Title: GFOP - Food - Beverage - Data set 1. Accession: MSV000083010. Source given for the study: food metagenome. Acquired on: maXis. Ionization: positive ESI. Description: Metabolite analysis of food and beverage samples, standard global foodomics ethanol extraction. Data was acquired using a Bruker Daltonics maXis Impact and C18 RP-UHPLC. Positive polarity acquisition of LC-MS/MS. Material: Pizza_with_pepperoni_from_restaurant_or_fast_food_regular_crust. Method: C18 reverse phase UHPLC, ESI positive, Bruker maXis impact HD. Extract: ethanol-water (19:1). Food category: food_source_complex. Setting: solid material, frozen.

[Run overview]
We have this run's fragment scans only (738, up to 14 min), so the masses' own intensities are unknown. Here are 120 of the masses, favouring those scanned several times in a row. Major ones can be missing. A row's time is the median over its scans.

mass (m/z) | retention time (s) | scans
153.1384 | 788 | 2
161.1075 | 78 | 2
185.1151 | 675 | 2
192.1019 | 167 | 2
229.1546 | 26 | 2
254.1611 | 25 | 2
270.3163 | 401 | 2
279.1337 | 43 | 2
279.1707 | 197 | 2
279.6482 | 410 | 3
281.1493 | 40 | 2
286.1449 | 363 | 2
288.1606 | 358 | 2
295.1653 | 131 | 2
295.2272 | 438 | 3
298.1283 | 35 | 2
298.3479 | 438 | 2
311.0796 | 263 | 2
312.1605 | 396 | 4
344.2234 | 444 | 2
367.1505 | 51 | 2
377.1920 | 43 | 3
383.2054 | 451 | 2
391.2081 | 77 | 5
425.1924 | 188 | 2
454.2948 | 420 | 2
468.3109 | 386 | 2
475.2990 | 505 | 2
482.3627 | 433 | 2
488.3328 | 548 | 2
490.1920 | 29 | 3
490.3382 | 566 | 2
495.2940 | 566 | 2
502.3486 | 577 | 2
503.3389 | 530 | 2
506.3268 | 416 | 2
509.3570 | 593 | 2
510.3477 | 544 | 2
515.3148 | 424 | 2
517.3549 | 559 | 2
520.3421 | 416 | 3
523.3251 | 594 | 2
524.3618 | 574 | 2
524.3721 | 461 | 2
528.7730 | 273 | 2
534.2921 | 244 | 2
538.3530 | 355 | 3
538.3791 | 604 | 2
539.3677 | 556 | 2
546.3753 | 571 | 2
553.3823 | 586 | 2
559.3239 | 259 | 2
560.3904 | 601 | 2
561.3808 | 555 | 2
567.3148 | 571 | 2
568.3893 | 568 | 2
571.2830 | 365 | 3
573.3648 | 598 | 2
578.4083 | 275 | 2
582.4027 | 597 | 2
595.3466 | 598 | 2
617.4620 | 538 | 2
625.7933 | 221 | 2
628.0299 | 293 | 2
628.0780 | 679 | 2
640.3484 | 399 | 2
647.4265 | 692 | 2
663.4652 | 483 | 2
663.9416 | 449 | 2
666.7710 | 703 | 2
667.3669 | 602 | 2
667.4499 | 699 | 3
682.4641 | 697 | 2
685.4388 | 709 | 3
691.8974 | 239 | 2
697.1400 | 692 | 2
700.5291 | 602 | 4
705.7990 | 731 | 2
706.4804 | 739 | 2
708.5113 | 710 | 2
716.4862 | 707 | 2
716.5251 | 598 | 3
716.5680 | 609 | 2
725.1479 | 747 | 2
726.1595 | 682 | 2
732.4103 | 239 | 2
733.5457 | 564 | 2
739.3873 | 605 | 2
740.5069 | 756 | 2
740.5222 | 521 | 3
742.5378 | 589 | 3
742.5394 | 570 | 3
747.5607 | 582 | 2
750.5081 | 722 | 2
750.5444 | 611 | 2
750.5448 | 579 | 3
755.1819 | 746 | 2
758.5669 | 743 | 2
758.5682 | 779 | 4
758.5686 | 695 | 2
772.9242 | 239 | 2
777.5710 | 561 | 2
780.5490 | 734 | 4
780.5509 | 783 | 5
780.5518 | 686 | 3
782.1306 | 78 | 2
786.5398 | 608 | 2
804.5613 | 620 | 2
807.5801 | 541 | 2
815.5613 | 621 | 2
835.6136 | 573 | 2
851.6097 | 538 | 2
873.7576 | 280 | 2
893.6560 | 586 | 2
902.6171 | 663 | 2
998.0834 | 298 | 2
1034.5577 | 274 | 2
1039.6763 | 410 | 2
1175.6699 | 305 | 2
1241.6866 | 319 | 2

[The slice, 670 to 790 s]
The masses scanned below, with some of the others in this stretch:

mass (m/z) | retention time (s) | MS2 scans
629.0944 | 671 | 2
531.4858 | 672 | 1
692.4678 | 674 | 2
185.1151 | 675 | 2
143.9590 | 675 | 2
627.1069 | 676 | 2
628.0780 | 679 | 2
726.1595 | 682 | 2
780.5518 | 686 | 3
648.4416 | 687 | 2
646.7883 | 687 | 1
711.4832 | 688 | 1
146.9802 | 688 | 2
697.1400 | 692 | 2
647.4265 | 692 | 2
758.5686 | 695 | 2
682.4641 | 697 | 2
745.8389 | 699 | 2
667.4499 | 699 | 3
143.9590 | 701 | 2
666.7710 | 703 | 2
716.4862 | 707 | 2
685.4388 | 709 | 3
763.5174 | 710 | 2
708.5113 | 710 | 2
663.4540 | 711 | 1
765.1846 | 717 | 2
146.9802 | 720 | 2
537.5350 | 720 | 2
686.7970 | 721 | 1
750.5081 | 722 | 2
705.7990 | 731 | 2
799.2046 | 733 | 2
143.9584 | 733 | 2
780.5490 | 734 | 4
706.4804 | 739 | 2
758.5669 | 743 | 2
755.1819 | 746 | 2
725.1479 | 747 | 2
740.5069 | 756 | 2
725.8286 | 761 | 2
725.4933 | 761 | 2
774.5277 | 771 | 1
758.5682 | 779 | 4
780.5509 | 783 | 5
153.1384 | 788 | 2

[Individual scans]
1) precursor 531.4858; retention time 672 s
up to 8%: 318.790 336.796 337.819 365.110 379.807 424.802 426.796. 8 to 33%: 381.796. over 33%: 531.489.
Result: Composition C32H64N2NaO2+; not identified further. Another ion of the same compound would help confirm this.

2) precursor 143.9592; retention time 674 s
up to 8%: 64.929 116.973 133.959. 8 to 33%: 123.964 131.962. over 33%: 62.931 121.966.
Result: Likely inorganic or metal-containing ion.

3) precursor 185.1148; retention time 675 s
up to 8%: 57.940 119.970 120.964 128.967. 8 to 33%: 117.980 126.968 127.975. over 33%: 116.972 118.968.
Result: Likely inorganic or metal-containing ion.

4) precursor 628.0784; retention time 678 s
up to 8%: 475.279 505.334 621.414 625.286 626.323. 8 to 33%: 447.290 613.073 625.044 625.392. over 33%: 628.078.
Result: Likely inorganic or metal-containing ion. A better scan would help confirm this.

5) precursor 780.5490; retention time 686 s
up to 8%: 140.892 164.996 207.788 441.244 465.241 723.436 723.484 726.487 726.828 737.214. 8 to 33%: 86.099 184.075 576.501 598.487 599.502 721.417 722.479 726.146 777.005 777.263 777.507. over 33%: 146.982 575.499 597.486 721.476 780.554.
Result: A weak lead: PC 34:2, C42H80NO8P, [M+Na]+.
Peak assignments:
m/z 780.554 C42H80NNaO8P+ (precursor)
m/z 721.476 C39H71NaO8P+ (C3H9N lost)
m/z 465.241 C23H39NaO6P+
m/z 146.982 C2H5NaO4P+

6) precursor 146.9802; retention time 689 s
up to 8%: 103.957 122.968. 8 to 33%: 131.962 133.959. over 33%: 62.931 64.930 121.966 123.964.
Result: Likely inorganic or metal-containing ion.

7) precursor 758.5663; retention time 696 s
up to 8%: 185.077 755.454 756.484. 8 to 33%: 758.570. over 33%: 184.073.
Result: Ion formula probably C42H81NO8P+. A better scan would help confirm this.
Peak assignments:
m/z 758.570 C42H81NO8P+ (precursor)
m/z 184.073 C5H15NO4P+

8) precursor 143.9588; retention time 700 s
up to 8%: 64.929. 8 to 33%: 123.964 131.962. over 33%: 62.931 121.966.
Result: Likely inorganic or metal-containing ion.

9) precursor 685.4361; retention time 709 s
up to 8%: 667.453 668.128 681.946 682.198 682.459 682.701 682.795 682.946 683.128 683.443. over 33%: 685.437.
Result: Composition C42H63NaO4P+; not identified further. Another ion of the same compound would help confirm this.

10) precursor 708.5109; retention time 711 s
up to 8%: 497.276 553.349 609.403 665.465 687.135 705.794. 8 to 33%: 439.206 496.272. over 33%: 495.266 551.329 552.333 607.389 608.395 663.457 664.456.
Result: Precursor loses C2H7N to 663.457. Candidate ion formulas, none certain: C37H76NO7P2+ 0.15; C42H72NNaO4P+ 0.09.

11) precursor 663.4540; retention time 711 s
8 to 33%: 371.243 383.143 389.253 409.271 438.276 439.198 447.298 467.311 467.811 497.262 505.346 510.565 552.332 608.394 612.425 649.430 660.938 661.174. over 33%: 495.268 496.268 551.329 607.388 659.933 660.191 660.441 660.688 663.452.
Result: Composition C42H64O4P+; not identified further. Much of the strong signal is not assigned to this ion.

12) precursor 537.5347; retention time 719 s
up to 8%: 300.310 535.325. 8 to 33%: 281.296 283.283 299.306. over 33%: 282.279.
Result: [M+H]+ of C34H68N2O2; a weak lead is N-[2-(hexadecanoylamino)ethyl]hexadecanamide, CCCCCCCCCCCCCCCC(=O)NCCNC(=O)CCCCCCCCCCCCCCC or something close to it. Likely class: Fatty Acyls.
Peak assignments:
m/z 299.306 C18H39N2O+
m/z 282.279 C18H36NO+
m/z 281.296 C18H37N2+

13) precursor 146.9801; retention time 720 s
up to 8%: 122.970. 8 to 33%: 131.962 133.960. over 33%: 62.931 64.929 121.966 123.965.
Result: Likely inorganic or metal-containing ion.

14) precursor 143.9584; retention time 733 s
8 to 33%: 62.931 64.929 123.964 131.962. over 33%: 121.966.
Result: Likely inorganic or metal-containing ion.

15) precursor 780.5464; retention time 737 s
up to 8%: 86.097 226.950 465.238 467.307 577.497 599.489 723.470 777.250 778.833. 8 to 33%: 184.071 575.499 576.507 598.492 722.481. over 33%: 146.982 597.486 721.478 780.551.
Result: A weak lead: PC 34:2, C42H80NO8P, [M+Na]+.
Peak assignments:
m/z 780.551 C42H80NNaO8P+ (precursor)
m/z 721.478 C39H71NaO8P+ (C3H9N lost)
m/z 598.492 C33H70NNaO4P+
m/z 465.238 C23H39NaO6P+
m/z 146.982 C2H5NaO4P+
m/z 86.097 C5H12N+

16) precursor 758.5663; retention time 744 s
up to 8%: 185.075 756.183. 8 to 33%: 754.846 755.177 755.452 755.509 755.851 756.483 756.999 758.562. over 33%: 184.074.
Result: C42H81NO8P+; most likely C42H80NO8P as [M+H]+. No structure assigned. Much of the strong signal is not assigned to this ion.

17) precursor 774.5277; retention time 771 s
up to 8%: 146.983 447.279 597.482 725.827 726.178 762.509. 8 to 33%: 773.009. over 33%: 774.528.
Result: Ion formula probably C41H77NO10P+. A better scan would help confirm this.

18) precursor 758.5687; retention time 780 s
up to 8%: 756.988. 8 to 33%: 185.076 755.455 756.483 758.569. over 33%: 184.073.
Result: Lipid: PC 34:2 (C42H80NO8P, [M+H]+).
Peak assignments:
m/z 758.569 C42H81NO8P+ (precursor)
m/z 184.073 C5H15NO4P+

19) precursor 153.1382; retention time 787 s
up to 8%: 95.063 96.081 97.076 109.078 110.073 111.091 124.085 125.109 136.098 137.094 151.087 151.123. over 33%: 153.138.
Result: Composition C9H17N2+; not identified further.

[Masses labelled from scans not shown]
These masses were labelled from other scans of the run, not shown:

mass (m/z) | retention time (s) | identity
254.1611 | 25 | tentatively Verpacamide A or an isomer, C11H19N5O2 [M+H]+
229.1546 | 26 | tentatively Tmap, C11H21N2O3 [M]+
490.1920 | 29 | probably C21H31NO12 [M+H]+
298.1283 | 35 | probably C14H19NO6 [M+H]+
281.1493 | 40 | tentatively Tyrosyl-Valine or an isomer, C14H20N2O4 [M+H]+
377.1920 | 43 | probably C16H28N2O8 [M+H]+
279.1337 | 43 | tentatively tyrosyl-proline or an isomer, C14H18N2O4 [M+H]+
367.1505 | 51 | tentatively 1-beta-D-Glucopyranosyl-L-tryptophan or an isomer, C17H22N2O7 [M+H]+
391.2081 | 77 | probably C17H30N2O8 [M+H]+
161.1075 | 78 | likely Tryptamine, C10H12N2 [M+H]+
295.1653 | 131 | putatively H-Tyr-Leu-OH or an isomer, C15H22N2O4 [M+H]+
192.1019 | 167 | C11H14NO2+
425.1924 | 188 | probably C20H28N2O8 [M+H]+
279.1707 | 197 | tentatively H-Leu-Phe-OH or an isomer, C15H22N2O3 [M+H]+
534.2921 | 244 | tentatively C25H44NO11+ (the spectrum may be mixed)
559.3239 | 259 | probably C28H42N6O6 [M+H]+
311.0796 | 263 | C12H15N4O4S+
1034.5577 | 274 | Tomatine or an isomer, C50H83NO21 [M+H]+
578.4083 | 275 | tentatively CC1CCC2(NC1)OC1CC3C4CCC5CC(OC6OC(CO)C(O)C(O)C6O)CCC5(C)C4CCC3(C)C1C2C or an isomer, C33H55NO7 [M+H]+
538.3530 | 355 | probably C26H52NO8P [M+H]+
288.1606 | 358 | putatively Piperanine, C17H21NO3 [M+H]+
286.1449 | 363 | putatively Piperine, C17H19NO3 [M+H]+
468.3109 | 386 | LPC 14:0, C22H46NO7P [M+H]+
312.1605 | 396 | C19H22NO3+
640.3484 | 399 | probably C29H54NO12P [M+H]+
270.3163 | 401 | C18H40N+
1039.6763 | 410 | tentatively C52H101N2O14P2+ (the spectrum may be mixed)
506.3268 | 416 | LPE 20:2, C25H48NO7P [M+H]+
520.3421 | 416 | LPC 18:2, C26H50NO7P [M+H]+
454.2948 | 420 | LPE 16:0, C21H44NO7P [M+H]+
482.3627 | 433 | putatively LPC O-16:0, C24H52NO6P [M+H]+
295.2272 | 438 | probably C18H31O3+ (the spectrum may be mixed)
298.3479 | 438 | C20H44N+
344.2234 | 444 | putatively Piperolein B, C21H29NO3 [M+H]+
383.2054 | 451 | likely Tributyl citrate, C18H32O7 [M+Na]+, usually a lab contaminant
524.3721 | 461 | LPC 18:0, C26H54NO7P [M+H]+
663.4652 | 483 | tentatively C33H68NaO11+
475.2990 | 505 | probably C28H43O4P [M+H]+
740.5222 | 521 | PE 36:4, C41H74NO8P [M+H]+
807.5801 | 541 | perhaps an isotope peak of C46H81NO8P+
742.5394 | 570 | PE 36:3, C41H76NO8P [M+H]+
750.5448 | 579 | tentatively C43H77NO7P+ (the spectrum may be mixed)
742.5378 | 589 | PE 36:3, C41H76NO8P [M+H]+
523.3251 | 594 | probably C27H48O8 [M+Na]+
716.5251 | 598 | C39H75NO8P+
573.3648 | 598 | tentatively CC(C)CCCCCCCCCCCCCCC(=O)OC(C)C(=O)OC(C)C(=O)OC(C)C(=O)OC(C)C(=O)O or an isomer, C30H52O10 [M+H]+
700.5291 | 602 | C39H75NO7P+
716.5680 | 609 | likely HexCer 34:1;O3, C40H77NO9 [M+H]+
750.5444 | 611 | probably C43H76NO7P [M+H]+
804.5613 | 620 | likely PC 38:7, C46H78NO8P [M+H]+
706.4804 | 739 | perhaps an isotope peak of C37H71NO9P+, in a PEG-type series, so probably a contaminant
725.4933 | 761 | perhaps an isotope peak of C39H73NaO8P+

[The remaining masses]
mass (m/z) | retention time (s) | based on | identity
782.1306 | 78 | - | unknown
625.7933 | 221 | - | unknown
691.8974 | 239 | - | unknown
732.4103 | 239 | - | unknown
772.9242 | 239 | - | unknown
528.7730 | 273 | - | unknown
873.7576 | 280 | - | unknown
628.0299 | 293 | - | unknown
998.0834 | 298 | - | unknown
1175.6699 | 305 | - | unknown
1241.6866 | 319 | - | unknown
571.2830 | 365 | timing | probably [2M+H]+ of the molecule that gives 286.1449 (putatively Piperine)
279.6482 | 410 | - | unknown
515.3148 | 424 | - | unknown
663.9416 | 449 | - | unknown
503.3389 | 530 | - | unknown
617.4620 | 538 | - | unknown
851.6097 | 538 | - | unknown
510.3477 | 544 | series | probably an ethoxylated polymer, one of a series with steps of C2H4O
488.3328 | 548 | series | probably an ethoxylated polymer, one of a series with steps of C2H4O
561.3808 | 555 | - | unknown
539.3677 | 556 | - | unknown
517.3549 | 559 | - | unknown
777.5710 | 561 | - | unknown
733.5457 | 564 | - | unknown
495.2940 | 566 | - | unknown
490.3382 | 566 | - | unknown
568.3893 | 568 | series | probably an ethoxylated polymer, one of a series with steps of C2H4O
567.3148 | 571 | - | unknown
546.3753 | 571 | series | probably an ethoxylated polymer, one of a series with steps of C2H4O
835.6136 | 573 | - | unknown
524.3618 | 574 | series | probably an ethoxylated polymer, one of a series with steps of C2H4O
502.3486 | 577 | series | probably an ethoxylated polymer, one of a series with steps of C2H4O
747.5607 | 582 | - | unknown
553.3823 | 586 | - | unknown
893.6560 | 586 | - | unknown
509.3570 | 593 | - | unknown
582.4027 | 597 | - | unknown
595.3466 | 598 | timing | probably [M+Na]+ of the molecule that gives 573.3648 (C30H52O10)
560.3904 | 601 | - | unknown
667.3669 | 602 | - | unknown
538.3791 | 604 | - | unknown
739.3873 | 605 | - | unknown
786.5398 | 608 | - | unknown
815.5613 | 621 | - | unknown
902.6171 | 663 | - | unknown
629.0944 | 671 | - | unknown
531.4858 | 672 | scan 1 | probably C32H64N2NaO2+
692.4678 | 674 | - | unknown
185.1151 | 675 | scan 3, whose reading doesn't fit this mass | unknown
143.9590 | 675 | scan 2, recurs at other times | probably an inorganic or metal-containing ion (perhaps background, or a peak's tail)
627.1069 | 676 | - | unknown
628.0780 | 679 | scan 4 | probably an inorganic or metal-containing ion
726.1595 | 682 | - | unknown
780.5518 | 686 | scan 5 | tentatively PC 34:2, C42H80NO8P [M+Na]+
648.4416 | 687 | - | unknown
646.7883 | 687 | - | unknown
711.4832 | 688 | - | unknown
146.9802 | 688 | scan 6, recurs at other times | probably an inorganic or metal-containing ion (perhaps background, or a peak's tail)
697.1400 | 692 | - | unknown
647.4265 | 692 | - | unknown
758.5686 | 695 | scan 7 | tentatively C42H81NO8P+
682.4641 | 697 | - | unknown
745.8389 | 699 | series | probably an ethoxylated polymer, one of a series with steps of C2H4O
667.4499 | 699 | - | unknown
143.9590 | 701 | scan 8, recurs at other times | probably an inorganic or metal-containing ion (perhaps background, or a peak's tail)
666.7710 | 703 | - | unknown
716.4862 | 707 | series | probably an ethoxylated polymer, one of a series with steps of C2H4O
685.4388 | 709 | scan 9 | probably C42H63NaO4P+
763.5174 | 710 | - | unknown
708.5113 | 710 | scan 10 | unknown
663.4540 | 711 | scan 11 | probably C42H64O4P+ (the spectrum may be mixed)
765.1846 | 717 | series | probably an ethoxylated polymer, one of a series with steps of C2H4O
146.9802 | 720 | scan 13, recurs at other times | probably an inorganic or metal-containing ion (perhaps background, or a peak's tail)
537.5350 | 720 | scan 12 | tentatively N-[2-(hexadecanoylamino)ethyl]hexadecanamide or an isomer, C34H68N2O2 [M+H]+, usually a lab contaminant
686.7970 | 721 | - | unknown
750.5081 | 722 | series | probably an ethoxylated polymer, one of a series with steps of C2H4O
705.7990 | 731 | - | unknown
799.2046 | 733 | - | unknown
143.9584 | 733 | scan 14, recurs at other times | probably an inorganic or metal-containing ion (perhaps background, or a peak's tail)
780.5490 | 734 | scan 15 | tentatively PC 34:2, C42H80NO8P [M+Na]+
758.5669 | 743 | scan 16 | probably C42H80NO8P [M+H]+ (the spectrum may be mixed)
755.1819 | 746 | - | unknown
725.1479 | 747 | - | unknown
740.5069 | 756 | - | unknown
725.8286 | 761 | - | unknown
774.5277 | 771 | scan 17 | tentatively C41H77NO10P+
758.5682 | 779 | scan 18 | PC 34:2, C42H80NO8P [M+H]+
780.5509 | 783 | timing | probably [M+Na]+ of the molecule that gives 758.5682 (PC 34:2)
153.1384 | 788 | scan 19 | probably C9H17N2+

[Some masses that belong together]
- At 363 s, 2 masses probably come from one molecule, putatively Piperine (C17H19NO3): 286.1449 [M+H]+ and 571.2830 [2M+H]+.
- At 598 s, 2 masses probably come from one molecule, tentatively CC(C)CCCCCCCCCCCCCCC(=O)OC(C)C(=O)OC(C)C(=O)OC(C)C(=O)OC(C)C(=O)O or an isomer (C30H52O10): 573.3648 [M+H]+ and 595.3466 [M+Na]+.
- At 779 s, 2 masses probably come from one molecule, PC 34:2 (C42H80NO8P): 758.5682 [M+H]+ and 780.5509 [M+Na]+.